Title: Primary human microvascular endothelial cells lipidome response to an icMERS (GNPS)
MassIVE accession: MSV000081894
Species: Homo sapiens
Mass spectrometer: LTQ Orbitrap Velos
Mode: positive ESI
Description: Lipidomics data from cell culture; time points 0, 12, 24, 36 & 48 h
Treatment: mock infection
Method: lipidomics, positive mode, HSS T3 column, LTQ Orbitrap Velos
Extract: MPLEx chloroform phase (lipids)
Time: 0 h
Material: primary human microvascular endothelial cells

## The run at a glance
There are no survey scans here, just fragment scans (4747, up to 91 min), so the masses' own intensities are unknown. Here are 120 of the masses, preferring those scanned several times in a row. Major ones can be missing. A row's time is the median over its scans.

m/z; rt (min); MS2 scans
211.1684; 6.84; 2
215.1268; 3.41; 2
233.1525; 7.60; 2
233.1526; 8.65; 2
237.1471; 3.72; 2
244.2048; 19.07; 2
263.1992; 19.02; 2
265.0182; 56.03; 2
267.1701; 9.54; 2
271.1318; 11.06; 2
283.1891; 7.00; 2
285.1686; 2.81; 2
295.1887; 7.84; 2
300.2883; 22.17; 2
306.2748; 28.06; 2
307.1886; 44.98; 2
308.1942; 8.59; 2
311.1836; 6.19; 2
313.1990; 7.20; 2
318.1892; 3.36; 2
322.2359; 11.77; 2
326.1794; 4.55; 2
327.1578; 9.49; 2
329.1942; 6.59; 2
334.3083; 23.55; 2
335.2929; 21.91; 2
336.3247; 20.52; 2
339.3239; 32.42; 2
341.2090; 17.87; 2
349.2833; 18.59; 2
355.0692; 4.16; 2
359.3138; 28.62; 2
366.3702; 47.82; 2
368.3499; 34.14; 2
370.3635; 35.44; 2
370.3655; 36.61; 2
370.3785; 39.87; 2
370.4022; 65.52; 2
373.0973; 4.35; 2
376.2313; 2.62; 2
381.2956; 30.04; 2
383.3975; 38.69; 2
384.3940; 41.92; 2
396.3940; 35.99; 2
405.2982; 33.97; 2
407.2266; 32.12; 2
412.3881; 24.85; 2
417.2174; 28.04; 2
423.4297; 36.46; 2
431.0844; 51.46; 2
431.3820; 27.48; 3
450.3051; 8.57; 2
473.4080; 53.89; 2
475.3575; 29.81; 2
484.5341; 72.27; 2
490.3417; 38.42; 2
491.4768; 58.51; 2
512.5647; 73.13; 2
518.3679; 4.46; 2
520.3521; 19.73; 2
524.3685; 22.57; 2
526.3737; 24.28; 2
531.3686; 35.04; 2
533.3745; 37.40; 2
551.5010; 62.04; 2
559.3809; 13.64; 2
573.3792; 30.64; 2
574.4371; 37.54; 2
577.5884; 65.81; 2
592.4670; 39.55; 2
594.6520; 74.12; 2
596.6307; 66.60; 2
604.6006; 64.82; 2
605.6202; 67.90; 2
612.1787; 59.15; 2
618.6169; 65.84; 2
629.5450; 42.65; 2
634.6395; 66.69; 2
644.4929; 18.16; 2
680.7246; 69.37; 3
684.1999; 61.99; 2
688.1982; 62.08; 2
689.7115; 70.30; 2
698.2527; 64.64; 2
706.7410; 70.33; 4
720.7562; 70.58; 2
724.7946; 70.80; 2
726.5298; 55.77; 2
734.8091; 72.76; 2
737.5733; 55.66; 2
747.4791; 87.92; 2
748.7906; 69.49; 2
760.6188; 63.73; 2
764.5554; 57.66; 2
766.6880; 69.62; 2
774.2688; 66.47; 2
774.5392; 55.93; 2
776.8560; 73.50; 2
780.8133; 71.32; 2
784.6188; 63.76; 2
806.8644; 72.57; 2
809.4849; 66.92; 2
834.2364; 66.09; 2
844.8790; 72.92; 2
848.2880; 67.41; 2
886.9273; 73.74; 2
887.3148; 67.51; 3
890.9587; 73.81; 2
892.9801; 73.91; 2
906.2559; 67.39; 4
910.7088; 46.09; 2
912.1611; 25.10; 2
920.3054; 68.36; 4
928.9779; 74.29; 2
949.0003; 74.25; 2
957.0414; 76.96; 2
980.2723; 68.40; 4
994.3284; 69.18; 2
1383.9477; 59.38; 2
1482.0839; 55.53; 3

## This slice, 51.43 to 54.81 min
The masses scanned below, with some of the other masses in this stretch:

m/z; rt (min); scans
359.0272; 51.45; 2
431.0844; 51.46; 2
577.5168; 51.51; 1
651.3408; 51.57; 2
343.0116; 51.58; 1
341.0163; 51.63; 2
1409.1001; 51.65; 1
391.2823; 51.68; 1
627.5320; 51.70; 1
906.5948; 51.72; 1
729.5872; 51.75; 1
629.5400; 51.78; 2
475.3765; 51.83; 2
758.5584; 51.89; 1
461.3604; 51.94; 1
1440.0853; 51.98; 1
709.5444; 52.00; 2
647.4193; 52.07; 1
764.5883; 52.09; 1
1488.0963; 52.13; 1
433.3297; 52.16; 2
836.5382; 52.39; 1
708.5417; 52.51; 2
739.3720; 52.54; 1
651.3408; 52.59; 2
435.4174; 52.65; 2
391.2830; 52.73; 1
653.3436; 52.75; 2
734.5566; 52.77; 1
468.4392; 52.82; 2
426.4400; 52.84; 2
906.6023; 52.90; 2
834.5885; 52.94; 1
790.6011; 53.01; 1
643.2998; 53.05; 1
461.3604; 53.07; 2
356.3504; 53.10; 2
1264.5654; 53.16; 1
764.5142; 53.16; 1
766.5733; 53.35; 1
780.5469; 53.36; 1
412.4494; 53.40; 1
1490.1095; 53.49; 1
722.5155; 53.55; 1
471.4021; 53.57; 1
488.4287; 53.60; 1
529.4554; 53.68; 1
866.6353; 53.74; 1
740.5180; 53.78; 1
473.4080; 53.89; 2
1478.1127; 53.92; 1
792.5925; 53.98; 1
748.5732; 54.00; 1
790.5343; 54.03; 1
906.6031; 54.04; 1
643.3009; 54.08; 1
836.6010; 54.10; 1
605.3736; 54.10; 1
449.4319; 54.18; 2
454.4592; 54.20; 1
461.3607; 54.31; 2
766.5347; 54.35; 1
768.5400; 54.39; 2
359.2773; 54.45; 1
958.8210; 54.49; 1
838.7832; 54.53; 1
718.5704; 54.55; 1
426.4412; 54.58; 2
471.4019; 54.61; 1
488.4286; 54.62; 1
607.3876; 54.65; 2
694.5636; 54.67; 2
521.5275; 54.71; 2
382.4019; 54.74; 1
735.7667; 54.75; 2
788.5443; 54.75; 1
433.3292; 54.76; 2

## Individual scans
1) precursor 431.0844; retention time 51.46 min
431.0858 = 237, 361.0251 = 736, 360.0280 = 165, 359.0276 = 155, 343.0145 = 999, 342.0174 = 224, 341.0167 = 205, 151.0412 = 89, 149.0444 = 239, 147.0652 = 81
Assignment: Likely metal adduct ion. Estimated probability 0.54.

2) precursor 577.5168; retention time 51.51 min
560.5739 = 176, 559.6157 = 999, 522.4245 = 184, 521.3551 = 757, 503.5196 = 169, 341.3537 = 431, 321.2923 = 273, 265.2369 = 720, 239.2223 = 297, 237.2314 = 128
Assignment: Composition C37H69O4+; not identified further. This scan alone may not settle the call.

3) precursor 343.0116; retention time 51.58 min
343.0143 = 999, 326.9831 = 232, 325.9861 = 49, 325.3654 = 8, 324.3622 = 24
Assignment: Likely inorganic or metal-containing ion. Estimated probability 0.80.

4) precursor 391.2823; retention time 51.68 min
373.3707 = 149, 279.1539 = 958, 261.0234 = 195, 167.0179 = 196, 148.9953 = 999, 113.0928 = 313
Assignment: Composition C24H39O4+; not identified further. This scan alone may not settle the call. Some main peaks are unassigned, so the spectrum may be mixed.

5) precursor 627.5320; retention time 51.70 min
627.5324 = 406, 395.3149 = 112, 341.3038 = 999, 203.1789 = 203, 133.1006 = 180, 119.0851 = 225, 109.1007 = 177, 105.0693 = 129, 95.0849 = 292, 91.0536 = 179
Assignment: Likely formula C41H72O5 ([M+H-H2O]+, ion C41H71O4+). Estimated probability 0.95.
Fragment ions: m/z 627.5324 precursor; m/z 395.3149 C24H43O4+; m/z 341.3038 C21H41O3+; m/z 203.1789 C15H23+; m/z 133.1006 C10H13+; m/z 119.0851 C9H11+; m/z 109.1007 C8H13+; m/z 105.0693 C8H9+; m/z 95.0849 C7H11+; m/z 91.0536 C7H7+

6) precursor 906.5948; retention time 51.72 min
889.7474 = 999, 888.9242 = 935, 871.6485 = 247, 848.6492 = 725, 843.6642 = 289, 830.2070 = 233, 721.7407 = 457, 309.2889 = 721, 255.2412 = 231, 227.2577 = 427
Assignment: Ion formula probably C47H87NO13P+. What was isolated is the M+2 isotope of that ion.

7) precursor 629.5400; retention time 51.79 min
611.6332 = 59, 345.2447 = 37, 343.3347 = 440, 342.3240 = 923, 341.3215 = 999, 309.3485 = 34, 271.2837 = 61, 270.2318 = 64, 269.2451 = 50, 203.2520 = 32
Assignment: Ion formula probably C41H71O4+. What was isolated is the M+2 isotope of that ion.

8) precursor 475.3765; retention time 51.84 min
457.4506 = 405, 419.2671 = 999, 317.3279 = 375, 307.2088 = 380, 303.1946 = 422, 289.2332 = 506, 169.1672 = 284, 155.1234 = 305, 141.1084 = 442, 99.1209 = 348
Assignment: Ion formula probably C30H51O4+. This scan alone may not settle the call. Some main peaks are unassigned, so the spectrum may be mixed.

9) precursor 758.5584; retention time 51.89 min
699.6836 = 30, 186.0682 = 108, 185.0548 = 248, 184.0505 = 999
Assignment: Tentatively the lipid PC 34:3 (C42H78NO8P, [M+H]+). What was isolated is the M+2 isotope of that ion. Estimated probability 0.54.

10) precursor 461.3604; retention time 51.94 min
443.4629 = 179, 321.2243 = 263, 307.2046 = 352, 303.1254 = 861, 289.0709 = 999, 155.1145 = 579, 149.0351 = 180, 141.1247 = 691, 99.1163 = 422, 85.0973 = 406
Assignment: Composition C29H49O4+; not identified further. This scan alone may not settle the call. Some main peaks are unassigned, so the spectrum may be mixed.

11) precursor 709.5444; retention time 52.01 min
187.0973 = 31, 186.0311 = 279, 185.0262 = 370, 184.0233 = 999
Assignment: Ion formula probably C37H78N2O8P+. Estimated probability 0.54.
Fragment ions: m/z 186.0311 C7H9NO3P+; m/z 184.0233 C7H6NO5+

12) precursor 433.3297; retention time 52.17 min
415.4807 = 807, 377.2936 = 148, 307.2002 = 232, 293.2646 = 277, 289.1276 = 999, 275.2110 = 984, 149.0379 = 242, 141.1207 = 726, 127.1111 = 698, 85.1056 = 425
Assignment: Composition C27H45O4+; not identified further. This scan alone may not settle the call. Some main peaks are unassigned, so the spectrum may be mixed.

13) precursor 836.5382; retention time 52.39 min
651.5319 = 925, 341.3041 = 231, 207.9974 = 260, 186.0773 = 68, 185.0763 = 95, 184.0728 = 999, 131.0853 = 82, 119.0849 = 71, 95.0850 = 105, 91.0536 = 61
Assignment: phosphatidylserine; PS 40:6; C46H78NO10P; [M+H]+.
Fragment ions: m/z 341.3041 C21H41O3+; m/z 131.0853 C10H11+; m/z 119.0849 C9H11+; m/z 95.0850 C7H11+; m/z 91.0536 C7H7+

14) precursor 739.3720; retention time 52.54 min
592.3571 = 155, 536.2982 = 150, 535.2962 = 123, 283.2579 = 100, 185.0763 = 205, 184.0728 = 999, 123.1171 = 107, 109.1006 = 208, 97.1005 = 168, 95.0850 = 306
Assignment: Low-mass fragments fit 123.1171 C9H15+, 109.1006 C8H13+, 97.1005 C7H13+, 95.0850 C7H11+.

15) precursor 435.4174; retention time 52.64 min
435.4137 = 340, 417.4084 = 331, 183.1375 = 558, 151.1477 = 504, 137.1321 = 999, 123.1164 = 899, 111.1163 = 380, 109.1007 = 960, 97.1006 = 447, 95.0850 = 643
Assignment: Composition C29H55O2+; not identified further. Estimated probability 0.93.
Fragment ions: m/z 435.4137 precursor; m/z 417.4084 C29H53O+; m/z 183.1375 C11H19O2+; m/z 151.1477 C11H19+; m/z 137.1321 C10H17+; m/z 123.1164 C9H15+; m/z 111.1163 C8H15+; m/z 109.1007 C8H13+; m/z 97.1006 C7H13+; m/z 95.0850 C7H11+

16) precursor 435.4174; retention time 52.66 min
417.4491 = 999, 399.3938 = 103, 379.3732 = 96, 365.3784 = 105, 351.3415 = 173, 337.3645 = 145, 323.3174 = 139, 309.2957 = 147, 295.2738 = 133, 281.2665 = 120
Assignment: Composition C29H55O2+; not identified further. This scan alone may not settle the call. Some main peaks are unassigned, so the spectrum may be mixed.

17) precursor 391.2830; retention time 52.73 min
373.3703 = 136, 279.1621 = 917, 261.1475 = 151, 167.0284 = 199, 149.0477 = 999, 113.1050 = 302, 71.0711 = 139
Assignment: Ion formula probably C24H39O4+. Some main peaks are unassigned, so the spectrum may be mixed.

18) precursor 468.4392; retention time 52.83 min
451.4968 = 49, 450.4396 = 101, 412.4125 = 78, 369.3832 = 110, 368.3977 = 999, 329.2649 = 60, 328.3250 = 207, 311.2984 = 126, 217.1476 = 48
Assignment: Composition C29H58NO3+; not identified further. This scan alone may not settle the call.

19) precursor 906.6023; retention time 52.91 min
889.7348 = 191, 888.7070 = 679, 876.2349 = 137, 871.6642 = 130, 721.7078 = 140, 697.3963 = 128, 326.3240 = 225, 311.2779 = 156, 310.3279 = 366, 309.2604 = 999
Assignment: Ion formula probably C47H89NO13P+. This scan alone may not settle the call. Some main peaks are unassigned, so the spectrum may be mixed.

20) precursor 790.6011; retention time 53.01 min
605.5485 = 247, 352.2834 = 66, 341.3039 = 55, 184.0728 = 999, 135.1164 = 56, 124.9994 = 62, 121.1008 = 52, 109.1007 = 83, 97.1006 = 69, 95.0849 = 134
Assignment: Low-mass fragments fit 135.1164 C10H15+, 121.1008 C9H13+, 109.1007 C8H13+, 97.1006 C7H13+, 95.0849 C7H11+.

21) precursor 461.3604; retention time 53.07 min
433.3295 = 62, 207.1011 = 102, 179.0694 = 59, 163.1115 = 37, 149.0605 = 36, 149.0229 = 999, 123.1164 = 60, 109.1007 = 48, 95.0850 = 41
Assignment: Composition C29H49O4+; not identified further. Estimated probability 0.96.
Fragment ions: m/z 433.3295 C27H45O4+; m/z 207.1011 C12H15O3+; m/z 179.0694 C10H11O3+; m/z 149.0229 C8H5O3+; m/z 123.1164 C9H15+; m/z 109.1007 C8H13+; m/z 95.0850 C7H11+

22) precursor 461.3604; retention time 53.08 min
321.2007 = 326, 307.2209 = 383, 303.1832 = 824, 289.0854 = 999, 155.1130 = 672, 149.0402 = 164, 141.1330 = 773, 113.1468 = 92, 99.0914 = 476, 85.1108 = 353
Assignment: Composition C29H49O4+; not identified further. This scan alone may not settle the call. Some main peaks are unassigned, so the spectrum may be mixed.

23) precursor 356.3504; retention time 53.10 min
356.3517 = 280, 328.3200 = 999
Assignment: Composition C22H46NO2+; not identified further. Estimated probability 0.99.
Fragment ions: m/z 356.3517 precursor; m/z 328.3200 C20H42NO2+

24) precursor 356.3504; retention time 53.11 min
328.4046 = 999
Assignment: Composition C22H46NO2+; not identified further. Some main peaks are unassigned, so the spectrum may be mixed.

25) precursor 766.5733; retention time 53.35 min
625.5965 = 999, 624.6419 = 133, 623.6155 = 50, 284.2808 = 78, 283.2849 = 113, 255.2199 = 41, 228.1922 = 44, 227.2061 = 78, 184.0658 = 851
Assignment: Ion formula probably C44H81NO7P+. This scan alone may not settle the call.

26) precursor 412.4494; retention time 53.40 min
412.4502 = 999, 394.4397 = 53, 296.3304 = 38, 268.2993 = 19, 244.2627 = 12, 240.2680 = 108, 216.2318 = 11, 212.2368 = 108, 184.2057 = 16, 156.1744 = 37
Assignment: Likely formula C27H57NO ([M+H]+, ion C27H58NO+). Estimated probability 0.88.
Fragment ions: m/z 412.4502 precursor; m/z 394.4397 C27H56N+; m/z 296.3304 C20H42N+; m/z 268.2993 C18H38N+; m/z 244.2627 C15H34NO+; m/z 240.2680 C16H34N+; m/z 216.2318 C13H30NO+; m/z 212.2368 C14H30N+; m/z 184.2057 C12H26N+; m/z 156.1744 C10H22N+

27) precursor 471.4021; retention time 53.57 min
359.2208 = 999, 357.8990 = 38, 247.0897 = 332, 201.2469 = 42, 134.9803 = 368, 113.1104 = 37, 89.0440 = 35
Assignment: Composition C28H55O5+; not identified further. This scan alone may not settle the call. Some main peaks are unassigned, so the spectrum may be mixed.

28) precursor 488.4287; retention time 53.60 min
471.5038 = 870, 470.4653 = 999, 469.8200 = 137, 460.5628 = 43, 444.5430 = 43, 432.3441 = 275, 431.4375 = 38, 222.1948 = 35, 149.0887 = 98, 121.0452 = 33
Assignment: Ion formula probably C28H58NO5+. This scan alone may not settle the call. Some main peaks are unassigned, so the spectrum may be mixed.

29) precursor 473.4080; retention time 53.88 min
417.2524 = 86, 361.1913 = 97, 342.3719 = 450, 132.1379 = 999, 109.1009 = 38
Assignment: C30H53N2O2+ fits the precursor's mass; [M+H]+ of C30H52N2O2. Structure not assigned.
Fragment ions: m/z 342.3719 C22H48NO+; m/z 132.1379 C7H18NO+

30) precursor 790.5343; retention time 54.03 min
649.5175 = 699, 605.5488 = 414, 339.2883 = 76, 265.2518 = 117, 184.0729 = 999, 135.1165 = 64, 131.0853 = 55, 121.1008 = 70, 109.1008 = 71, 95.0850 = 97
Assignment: Composition C45H77NO8P+; not identified further. This scan alone may not settle the call. Estimated probability 0.95.
Fragment ions: m/z 649.5175 C43H69O4+; m/z 605.5488 C39H73O4+; m/z 339.2883 C21H39O3+; m/z 265.2518 C18H33O+; m/z 184.0729 C5H15NO4P+; m/z 135.1165 C10H15+; m/z 131.0853 C10H11+; m/z 121.1008 C9H13+; m/z 109.1008 C8H13+; m/z 95.0850 C7H11+

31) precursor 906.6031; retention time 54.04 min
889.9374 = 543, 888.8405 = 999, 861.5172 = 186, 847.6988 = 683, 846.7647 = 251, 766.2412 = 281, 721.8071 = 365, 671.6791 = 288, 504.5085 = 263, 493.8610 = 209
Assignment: Ion formula probably C47H89NO13P+. This scan alone may not settle the call. Some main peaks are unassigned, so the spectrum may be mixed.

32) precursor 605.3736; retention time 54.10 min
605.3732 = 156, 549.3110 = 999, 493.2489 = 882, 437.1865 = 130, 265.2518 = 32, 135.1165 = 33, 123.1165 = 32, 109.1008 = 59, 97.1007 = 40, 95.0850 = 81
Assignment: Precursor loses C4H8 to 549.3110. Low-mass fragments fit 109.1008 C8H13+, 95.0850 C7H11+. Tentative formulas, best first: C45H49O+, score 0.18.

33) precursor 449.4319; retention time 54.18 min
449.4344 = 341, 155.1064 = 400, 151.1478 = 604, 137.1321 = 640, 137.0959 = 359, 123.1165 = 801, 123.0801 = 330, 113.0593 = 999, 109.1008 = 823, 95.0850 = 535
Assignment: Precursor ion composition C30H57O2+; no structure assigned.
Fragment ions: m/z 449.4344 precursor; m/z 155.1064 C9H15O2+; m/z 151.1478 C11H19+; m/z 137.1321 C10H17+; m/z 137.0959 C9H13O+; m/z 123.1165 C9H15+; m/z 123.0801 C8H11O+; m/z 113.0593 C6H9O2+; m/z 109.1008 C8H13+; m/z 95.0850 C7H11+

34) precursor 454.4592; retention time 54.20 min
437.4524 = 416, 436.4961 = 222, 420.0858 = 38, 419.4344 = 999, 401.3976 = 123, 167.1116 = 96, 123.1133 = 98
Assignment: Ion formula probably C29H60NO2+. This scan alone may not settle the call. Some main peaks are unassigned, so the spectrum may be mixed.

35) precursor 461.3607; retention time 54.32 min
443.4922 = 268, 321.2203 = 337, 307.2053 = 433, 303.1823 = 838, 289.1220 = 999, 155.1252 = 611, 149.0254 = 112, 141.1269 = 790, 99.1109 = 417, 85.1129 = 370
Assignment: Composition C29H49O4+; not identified further. This scan alone may not settle the call. Some main peaks are unassigned, so the spectrum may be mixed.

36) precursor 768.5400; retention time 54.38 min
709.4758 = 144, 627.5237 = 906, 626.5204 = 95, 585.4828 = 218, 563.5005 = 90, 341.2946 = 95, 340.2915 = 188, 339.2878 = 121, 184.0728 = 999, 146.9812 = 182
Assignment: Ion formula probably C43H77NO8P+. What was isolated is the M+2 isotope of that ion. Estimated probability 0.50.

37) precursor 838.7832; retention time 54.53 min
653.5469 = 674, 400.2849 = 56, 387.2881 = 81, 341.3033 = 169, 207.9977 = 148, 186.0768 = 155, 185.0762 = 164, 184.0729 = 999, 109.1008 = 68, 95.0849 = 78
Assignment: Low-mass fragments fit 109.1008 C8H13+, 95.0849 C7H11+.

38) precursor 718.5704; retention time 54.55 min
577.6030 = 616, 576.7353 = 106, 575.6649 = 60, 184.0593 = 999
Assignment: Likely the lipid PC O-32:1 (C40H80NO7P, [M+H]+). This scan alone may not settle the call. Estimated probability 0.76.
Fragment ions: m/z 184.0593 C8H10NO4+

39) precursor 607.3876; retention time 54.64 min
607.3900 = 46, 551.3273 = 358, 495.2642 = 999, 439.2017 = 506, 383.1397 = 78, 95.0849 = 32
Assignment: Likely formula C38H55O4P ([M+H]+, ion C38H56O4P+). Estimated probability 0.88. Class: Organic phosphoric acids and derivatives.
Fragment ions: m/z 607.3900 precursor; m/z 551.3273 C34H48O4P+; m/z 495.2642 C30H40O4P+; m/z 439.2017 C26H32O4P+; m/z 383.1397 C22H24O4P+
Candidates for C38H55O4P [M+H]+, with the chance of each: 16% CC(C)(C)c1ccc(OP(=O)(Oc2ccc(C(C)(C)C)cc2C(C)(C)C)Oc2ccc(C(C)(C)C)cc2C(C)(C)C)cc1 (in silico); 4% (2-tert-butylphenyl) bis(2,4-ditert-butylphenyl) phosphate, CC(C)(C)c1ccc(OP(=O)(Oc2ccccc2C(C)(C)C)Oc2ccc(C(C)(C)C)cc2C(C)(C)C)c(C(C)(C)C)c1; 80% none of these

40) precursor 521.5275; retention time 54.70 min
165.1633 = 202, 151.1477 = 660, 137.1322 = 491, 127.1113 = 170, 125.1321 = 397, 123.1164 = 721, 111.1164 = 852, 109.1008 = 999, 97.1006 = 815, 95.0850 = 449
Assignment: Ion formula probably C35H69O2+. This scan alone may not settle the call. Estimated probability 0.74.
Fragment ions: m/z 165.1633 C12H21+; m/z 151.1477 C11H19+; m/z 137.1322 C10H17+; m/z 127.1113 C8H15O+; m/z 125.1321 C9H17+; m/z 123.1164 C9H15+; m/z 111.1164 C8H15+; m/z 109.1008 C8H13+; m/z 97.1006 C7H13+; m/z 95.0850 C7H11+

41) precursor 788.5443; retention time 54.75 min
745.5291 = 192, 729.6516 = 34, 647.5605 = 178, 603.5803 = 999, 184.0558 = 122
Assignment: Ion formula probably C42H79NO10P+. This scan alone may not settle the call.

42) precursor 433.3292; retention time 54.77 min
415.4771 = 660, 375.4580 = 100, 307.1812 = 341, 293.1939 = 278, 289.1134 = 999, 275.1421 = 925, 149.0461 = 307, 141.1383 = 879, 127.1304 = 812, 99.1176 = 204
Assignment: Composition C27H45O4+; not identified further. This scan alone may not settle the call. Some main peaks are unassigned, so the spectrum may be mixed.

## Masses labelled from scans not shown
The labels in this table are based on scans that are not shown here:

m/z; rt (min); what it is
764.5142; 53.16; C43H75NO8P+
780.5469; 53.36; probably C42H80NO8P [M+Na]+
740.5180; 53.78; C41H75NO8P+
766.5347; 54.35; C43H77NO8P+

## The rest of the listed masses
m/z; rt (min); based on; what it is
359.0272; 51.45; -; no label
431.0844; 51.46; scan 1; probably a metal adduct ion
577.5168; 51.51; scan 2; probably C37H69O4+
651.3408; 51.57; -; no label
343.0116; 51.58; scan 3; probably an inorganic or metal-containing ion
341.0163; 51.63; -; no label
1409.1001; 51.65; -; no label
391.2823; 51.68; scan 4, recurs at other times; probably C24H39O4+ (the spectrum may be mixed) (perhaps background, or a peak's tail)
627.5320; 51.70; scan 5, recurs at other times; probably C41H72O5 [M+H-H2O]+ (perhaps background, or a peak's tail)
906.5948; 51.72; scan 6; perhaps an isotope peak of C47H87NO13P+
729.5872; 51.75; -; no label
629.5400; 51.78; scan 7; perhaps an isotope peak of C41H71O4+
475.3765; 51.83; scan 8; tentatively C30H51O4+ (the spectrum may be mixed)
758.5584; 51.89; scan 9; perhaps an isotope peak of C42H79NO8P+
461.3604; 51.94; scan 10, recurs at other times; probably C29H49O4+ (the spectrum may be mixed) (perhaps background, or a peak's tail)
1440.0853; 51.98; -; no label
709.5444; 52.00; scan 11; tentatively C37H78N2O8P+
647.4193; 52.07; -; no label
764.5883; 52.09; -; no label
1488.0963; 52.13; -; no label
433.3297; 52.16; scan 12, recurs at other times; probably C27H45O4+ (the spectrum may be mixed) (perhaps background, or a peak's tail)
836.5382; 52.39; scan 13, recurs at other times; PS 40:6, C46H78NO10P [M+H]+ (perhaps background, or a peak's tail)
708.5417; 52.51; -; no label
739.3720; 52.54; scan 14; no label
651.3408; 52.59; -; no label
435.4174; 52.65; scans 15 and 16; C29H55O2+
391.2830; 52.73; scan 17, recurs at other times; tentatively C24H39O4+ (the spectrum may be mixed) (perhaps background, or a peak's tail)
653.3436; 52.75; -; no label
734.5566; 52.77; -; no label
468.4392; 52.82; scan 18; probably C29H58NO3+
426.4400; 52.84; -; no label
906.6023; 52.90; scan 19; tentatively C47H89NO13P+ (the spectrum may be mixed)
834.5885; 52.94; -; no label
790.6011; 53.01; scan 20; no label
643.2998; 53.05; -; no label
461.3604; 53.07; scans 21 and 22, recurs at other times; C29H49O4+ (perhaps background, or a peak's tail)
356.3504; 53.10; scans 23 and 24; C22H46NO2+
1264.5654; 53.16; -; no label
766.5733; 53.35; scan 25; tentatively C44H81NO7P+
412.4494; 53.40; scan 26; probably C27H57NO [M+H]+
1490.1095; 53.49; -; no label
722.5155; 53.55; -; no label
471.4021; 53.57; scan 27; probably C28H55O5+ (the spectrum may be mixed)
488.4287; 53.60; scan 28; tentatively C28H58NO5+ (the spectrum may be mixed)
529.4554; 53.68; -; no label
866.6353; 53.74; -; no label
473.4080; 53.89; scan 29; probably C30H52N2O2 [M+H]+
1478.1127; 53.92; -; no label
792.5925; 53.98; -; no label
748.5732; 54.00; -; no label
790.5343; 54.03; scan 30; probably C45H77NO8P+
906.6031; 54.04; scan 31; tentatively C47H89NO13P+ (the spectrum may be mixed)
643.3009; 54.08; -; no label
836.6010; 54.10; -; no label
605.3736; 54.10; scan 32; no label
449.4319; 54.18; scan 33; C30H57O2+
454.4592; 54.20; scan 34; tentatively C29H60NO2+ (the spectrum may be mixed)
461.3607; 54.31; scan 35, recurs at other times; probably C29H49O4+ (the spectrum may be mixed) (perhaps background, or a peak's tail)
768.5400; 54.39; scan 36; perhaps an isotope peak of C43H77NO8P+
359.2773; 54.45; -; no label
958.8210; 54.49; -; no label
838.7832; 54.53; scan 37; no label
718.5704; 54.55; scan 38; likely PC O-32:1, C40H80NO7P [M+H]+
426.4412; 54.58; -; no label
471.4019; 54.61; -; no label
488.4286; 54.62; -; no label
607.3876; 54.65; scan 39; probably C38H55O4P [M+H]+
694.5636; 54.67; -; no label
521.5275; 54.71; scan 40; tentatively C35H69O2+
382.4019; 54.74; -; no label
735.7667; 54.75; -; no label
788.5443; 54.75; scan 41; tentatively C42H79NO10P+
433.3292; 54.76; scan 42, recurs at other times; probably C27H45O4+ (the spectrum may be mixed) (perhaps background, or a peak's tail)